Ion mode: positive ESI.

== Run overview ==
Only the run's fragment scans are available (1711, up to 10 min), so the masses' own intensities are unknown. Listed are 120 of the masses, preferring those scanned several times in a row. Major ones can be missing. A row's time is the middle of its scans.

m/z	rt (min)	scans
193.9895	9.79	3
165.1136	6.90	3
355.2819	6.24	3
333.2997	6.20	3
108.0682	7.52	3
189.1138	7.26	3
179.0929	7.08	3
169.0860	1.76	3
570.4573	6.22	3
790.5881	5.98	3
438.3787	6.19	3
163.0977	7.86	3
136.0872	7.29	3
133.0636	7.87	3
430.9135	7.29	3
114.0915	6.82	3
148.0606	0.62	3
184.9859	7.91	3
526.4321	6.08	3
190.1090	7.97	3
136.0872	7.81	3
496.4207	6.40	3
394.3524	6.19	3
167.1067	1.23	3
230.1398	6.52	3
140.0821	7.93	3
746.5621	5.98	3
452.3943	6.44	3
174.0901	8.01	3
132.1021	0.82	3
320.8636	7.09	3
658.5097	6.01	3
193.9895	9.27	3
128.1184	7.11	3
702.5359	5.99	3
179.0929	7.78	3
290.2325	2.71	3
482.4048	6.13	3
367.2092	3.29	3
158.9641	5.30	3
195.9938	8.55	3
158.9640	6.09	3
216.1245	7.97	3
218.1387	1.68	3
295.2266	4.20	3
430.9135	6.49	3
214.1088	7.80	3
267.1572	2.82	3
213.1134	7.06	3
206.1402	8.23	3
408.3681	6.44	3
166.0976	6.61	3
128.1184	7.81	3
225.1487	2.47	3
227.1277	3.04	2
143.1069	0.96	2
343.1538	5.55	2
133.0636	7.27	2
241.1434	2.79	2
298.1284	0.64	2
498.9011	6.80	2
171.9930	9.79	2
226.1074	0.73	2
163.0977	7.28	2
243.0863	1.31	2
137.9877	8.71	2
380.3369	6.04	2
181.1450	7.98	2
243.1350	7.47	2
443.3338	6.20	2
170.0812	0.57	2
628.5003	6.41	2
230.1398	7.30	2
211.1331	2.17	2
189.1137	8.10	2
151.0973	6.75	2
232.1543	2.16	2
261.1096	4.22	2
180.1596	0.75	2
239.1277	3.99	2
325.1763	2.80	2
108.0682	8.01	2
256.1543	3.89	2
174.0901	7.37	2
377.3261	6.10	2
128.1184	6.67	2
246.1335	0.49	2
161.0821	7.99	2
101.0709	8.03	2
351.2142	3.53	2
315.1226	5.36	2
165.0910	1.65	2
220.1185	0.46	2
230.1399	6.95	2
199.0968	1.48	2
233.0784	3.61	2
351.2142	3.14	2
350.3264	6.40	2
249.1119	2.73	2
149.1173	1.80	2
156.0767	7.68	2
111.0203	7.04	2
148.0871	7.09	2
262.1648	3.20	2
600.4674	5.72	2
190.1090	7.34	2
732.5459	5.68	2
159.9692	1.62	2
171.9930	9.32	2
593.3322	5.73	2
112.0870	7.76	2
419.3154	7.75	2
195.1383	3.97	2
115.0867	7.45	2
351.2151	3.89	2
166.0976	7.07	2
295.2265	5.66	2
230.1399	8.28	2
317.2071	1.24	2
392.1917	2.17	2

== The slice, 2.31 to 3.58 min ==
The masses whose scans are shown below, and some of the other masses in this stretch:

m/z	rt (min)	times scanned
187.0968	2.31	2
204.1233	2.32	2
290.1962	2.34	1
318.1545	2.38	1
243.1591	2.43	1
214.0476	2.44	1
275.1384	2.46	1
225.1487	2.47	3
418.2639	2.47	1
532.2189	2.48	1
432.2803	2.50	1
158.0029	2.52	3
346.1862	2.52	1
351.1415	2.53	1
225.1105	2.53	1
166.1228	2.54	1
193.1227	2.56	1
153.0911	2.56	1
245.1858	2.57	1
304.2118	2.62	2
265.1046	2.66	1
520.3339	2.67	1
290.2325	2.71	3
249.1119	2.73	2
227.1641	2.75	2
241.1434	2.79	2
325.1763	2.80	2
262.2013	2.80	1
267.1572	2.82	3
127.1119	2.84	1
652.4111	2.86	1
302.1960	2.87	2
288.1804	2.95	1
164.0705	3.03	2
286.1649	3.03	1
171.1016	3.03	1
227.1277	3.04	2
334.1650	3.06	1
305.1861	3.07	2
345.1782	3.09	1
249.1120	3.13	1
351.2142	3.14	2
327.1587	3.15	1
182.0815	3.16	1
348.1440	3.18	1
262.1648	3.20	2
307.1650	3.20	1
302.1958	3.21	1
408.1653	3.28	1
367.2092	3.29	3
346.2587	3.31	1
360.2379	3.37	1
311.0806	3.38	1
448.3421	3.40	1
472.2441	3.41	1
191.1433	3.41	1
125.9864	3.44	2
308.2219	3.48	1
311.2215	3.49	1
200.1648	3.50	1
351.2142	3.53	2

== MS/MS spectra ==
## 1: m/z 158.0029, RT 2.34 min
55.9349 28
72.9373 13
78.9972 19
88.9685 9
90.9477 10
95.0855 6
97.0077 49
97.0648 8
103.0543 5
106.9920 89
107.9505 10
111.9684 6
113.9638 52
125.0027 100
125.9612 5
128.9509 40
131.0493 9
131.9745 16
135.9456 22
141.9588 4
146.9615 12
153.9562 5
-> Likely iron adduct ion: FeC5H10O2+. A better scan would help confirm this. (p = 0.95)

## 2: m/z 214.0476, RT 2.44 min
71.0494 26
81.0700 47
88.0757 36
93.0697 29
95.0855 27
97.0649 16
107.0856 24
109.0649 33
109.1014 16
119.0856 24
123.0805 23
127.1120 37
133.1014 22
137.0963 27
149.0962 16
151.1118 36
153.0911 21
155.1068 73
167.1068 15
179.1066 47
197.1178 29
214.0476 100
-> The ion is C10H9NNaO3+. Another ion of the same compound would help confirm this. Much of the strong signal is not assigned to this ion.

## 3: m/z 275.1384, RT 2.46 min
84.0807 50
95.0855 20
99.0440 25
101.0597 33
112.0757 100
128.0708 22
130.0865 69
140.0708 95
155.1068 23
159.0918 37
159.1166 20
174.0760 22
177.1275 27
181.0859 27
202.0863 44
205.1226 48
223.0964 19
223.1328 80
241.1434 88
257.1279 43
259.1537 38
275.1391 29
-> Mass differences fit H2O to 257.1279. Likely formula C15H18N2O3 ([M+H]+, ion C15H19N2O3+). A better scan would help confirm this. (p = 0.87)

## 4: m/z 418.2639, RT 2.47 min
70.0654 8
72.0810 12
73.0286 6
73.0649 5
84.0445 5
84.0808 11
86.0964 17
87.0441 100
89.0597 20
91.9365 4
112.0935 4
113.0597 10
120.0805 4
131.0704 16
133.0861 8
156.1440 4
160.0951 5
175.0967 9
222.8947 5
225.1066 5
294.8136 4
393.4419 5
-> Assigned ions: 131.0704 C6H11O3+, 89.0597 C4H9O2+, 87.0441 C4H7O2+. Best ion formula, uncertain: C17H40NO10+. (p = 0.59).
Candidates for C17H36O10 [M+NH4]+, with the chance of each:
- 11% COC(O)COCCOCCOCCOCCOCCOCCOCCO
- 89% none of these

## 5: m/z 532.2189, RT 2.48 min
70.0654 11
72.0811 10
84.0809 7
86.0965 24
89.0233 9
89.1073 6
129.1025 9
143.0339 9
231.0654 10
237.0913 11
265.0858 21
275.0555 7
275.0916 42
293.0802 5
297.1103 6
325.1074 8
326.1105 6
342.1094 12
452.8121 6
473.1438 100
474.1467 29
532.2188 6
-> Best ion formula, uncertain: C27H34NO10+. A better scan would help confirm this. (p = 0.64)

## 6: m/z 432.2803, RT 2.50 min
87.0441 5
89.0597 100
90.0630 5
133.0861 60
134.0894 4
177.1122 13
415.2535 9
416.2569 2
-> Likely Nonaethylene glycol, OCCOCCOCCOCCOCCOCCOCCOCCOCCO (C18H38O10, [M+NH4]+). (p = 0.88). Class: Organooxygen compounds.
Candidates for C18H38O10 [M+NH4]+, with the chance of each:
- 88% Nonaethylene glycol, OCCOCCOCCOCCOCCOCCOCCOCCOCCO
- 12% none of these

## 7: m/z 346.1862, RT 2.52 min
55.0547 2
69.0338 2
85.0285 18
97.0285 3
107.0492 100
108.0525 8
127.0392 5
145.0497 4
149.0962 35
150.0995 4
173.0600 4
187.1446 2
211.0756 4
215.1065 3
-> Fragment formulas: 149.0962 C10H13O+, 107.0492 C7H7O+, 85.0285 C4H5O2+. Tentatively Rhododendrin, CC(CCc1ccc(O)cc1)OC1OC(CO)C(O)C(O)C1O or a related isomer (C16H24O7, [M+NH4]+). (p = 0.70) Class: Fatty Acyls.

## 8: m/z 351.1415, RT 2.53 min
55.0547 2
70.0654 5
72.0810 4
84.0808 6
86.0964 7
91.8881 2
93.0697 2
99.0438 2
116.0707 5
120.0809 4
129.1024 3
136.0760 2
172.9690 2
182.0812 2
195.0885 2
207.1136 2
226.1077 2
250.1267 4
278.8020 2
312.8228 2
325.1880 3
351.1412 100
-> Comes out with scan 7, and the two masses fit one molecule, C16H24O7, as [M+NH4]+ there and [M+Na]+ here. Going by this scan only: Low-mass fragments fit 116.0707 C5H10NO2+, 86.0964 C5H12N+, 84.0808 C5H10N+, 72.0810 C4H10N+, 70.0654 C4H8N+. Commonly read as 86.0964 (leucine or isoleucine immonium), 84.0808 (lysine or pipecolate immonium), 70.0654 (proline immonium), though other structures fit. Ranked ion formulas (unconfirmed): C14H19N6O5+, score 0.11.

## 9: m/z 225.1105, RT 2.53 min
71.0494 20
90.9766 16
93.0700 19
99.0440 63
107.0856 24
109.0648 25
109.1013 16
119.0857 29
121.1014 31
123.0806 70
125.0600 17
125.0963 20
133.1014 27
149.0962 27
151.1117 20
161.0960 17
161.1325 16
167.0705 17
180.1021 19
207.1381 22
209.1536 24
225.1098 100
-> Best ion formula, uncertain: C10H18NaO4+. The call may need more than this one scan. (p = 0.57)

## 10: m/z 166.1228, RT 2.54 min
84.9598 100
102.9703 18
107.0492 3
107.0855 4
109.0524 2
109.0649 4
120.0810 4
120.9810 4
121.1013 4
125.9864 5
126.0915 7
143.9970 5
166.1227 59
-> Fragment formulas: 126.0915 C7H12NO+, 120.0810 C8H10N+, 109.0649 C7H9O+, 107.0855 C8H11+. The ion is C10H16NO+. Much of the strong signal is not assigned to this ion.

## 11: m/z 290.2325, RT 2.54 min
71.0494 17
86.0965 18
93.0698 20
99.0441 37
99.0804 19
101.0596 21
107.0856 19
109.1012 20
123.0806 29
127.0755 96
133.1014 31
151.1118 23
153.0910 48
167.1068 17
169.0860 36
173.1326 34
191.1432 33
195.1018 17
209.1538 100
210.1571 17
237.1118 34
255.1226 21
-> Peaks explained: 209.1538 C13H21O2+, 191.1432 C13H19O+, 173.1326 C13H17+, 153.0910 C9H13O2+, 127.0755 C7H11O2+, 99.0441 C5H7O2+. Best ion formula, uncertain: C15H32NO4+. (p = 0.74)

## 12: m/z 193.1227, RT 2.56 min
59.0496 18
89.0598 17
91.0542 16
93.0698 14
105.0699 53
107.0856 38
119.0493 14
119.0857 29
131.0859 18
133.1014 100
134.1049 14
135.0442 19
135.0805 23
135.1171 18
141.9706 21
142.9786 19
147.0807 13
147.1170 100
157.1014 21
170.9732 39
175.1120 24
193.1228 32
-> Mass differences fit H2O to 175.1120, 2 H2O to 157.1014, CH2O2 to 147.1170, C2H4O2 to 133.1014. Likely formula C12H16O2 ([M+H]+, ion C12H17O2+). (p = 0.88)

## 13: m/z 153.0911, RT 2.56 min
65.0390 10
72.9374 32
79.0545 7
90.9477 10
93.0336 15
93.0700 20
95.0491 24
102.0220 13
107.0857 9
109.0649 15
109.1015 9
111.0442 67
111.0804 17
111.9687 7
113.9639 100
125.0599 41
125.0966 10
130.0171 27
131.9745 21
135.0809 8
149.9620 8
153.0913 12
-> Mass differences fit C2H4 to 125.0599, C2H2O to 111.0804, C3H6 to 111.0442, C2H4O2 to 93.0700. Assigned ions: 125.0599 C7H9O2+, 111.0442 C6H7O2+, 95.0491 C6H7O+. The ion is C9H13O2+.

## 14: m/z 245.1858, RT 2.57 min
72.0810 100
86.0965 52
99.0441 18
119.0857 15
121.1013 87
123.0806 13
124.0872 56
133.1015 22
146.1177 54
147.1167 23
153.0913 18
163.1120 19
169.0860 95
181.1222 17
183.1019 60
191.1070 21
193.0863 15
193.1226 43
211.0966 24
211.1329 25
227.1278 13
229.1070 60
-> Best ion formula, uncertain: C12H25N2O3+. (p = 0.63)

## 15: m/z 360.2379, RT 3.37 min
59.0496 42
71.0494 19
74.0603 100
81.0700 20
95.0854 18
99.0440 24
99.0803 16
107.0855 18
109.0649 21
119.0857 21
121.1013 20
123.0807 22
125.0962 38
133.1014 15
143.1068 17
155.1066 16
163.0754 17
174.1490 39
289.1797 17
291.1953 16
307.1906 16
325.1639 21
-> The ion is C18H34NO6+. (p = 0.98)

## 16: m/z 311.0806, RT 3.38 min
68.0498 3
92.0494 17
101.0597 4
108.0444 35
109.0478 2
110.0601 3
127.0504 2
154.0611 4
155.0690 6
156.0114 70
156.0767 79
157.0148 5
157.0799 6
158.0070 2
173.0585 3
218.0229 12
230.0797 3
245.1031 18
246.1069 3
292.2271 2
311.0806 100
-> Assigned ions: 245.1031 C12H13N4O2+, 156.0767 C6H10N3O2+, 156.0114 C6H6NO2S+, 108.0444 C6H6NO+. Putatively Sulfadimethoxine (C12H14N4O4S, [M+H]+): c1(NS(=O)(=O)c2ccc(N)cc2)cc(OC)nc(OC)n1 Alternative with the same formula: Sulfadoxine (COc1ncnc(NS(=O)(=O)c2ccc(N)cc2)c1OC). Belongs to Benzene and substituted derivatives.

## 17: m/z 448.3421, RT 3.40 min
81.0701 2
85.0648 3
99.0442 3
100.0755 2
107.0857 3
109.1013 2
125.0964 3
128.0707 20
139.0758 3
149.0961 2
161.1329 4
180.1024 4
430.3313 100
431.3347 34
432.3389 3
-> Peaks explained: 430.3313 C27H44NO3+, 128.0707 C6H10NO2+. The ion is C27H46NO4+. (p = 1.00) Class: Steroids and steroid derivatives.

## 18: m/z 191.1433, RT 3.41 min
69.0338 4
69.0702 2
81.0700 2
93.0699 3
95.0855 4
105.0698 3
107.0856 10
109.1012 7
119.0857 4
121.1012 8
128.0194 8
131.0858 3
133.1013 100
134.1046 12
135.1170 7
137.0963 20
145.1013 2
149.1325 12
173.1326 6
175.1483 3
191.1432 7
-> Assigned ions: 137.0963 C9H13O+, 133.1013 C10H13+. The ion is C13H19O+. (p = 1.00)

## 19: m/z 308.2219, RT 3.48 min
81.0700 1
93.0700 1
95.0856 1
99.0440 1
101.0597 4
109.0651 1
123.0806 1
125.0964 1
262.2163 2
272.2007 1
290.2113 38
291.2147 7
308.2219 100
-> The ion is C18H30NO3+. (p = 1.00)

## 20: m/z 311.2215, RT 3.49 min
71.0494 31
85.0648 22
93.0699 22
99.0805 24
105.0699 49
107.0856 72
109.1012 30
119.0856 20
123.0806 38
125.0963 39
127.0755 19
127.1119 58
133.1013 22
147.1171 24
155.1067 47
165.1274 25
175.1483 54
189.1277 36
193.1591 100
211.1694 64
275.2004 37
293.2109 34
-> The ion is C18H31O4+. (p = 1.00)

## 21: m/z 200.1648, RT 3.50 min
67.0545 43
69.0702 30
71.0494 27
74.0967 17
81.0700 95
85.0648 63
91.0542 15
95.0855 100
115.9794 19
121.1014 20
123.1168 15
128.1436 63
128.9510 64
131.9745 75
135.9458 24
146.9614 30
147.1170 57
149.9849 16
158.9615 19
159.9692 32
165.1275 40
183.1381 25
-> Assigned ions: 95.0855 C7H11+, 85.0648 C5H9O+, 81.0700 C6H9+. The ion is C11H22NO2+. (p = 0.96)

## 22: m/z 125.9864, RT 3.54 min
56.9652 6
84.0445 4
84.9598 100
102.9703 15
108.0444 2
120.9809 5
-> Likely calcium adduct ion: CaC3H4NO2+. (p = 0.65)

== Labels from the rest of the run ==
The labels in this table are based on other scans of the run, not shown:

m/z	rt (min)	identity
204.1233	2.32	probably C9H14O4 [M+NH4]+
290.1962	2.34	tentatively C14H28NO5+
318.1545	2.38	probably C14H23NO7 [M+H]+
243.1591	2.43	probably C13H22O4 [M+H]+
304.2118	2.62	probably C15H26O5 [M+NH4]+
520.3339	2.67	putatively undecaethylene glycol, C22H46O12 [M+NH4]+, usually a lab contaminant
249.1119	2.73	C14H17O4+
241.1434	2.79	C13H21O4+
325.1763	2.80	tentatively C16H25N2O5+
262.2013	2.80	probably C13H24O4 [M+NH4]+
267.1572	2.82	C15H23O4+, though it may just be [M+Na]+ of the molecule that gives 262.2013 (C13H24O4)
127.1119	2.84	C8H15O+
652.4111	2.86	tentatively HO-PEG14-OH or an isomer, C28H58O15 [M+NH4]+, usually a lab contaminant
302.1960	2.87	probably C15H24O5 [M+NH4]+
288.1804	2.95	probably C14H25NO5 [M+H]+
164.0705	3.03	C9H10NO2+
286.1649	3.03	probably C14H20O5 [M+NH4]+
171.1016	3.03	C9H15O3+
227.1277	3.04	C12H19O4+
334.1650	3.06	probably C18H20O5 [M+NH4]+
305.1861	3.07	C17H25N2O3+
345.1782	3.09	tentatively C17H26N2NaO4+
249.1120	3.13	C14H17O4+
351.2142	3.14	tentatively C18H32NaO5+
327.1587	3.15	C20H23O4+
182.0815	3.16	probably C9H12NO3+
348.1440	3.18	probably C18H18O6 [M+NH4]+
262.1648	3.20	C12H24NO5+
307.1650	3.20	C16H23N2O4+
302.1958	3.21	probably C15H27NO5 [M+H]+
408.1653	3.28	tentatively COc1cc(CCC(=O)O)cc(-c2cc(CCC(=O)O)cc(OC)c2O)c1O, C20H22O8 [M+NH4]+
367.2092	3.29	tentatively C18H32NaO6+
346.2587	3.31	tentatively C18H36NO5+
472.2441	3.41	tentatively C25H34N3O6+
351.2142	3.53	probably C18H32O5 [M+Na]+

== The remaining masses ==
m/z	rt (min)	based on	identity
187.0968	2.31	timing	probably [M+H]+ of the molecule that gives 204.1233 (C9H14O4)
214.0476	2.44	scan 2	probably C10H9NNaO3+ (the spectrum may be mixed)
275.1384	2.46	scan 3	probably C15H18N2O3 [M+H]+
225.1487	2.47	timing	probably [M+H-H2O]+ of the molecule that gives 243.1591 (C13H22O4)
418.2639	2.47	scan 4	tentatively C17H40NO10+
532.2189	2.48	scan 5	tentatively C27H34NO10+
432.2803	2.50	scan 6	likely Nonaethylene glycol, C18H38O10 [M+NH4]+, usually a lab contaminant
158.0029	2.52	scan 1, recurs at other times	probably an iron adduct ion (perhaps background, or a peak's tail)
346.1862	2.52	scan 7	tentatively Rhododendrin or an isomer, C16H24O7 [M+NH4]+
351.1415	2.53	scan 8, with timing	probably [M+Na]+ of the molecule that gives 346.1862 (tentatively Rhododendrin or an isomer)
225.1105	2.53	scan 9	tentatively C10H18NaO4+
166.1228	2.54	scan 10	probably C10H16NO+ (the spectrum may be mixed)
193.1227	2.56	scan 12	probably C12H16O2 [M+H]+
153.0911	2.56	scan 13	probably C9H13O2+
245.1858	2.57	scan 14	tentatively C12H25N2O3+
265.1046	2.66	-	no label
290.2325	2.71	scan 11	tentatively C15H32NO4+
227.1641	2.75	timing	probably [M+H-H2O]+ of the molecule that gives 262.2013 (C13H24O4)
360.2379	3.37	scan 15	C18H34NO6+
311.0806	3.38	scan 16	putatively Sulfadimethoxine or an isomer, C12H14N4O4S [M+H]+, often an added standard
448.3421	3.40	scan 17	C27H46NO4+
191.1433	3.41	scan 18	C13H19O+
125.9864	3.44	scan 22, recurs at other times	probably a calcium adduct ion (perhaps background, or a peak's tail)
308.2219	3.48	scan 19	C18H30NO3+
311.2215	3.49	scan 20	C18H31O4+
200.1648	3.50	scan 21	C11H22NO2+

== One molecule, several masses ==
- At 2.32 min, 2 masses probably come from one molecule, C9H14O4: 204.1233 [M+NH4]+ and 187.0968 [M+H]+.
- At 2.43 min, 2 masses probably come from one molecule, C13H22O4: 243.1591 [M+H]+ and 225.1487 [M+H-H2O]+.
- At 2.52 min, 2 masses probably come from one molecule, tentatively Rhododendrin or an isomer (C16H24O7): 346.1862 [M+NH4]+ and 351.1415 [M+Na]+.
- At 2.80 min, 2 masses probably come from one molecule, C13H24O4: 262.2013 [M+NH4]+ and 227.1641 [M+H-H2O]+.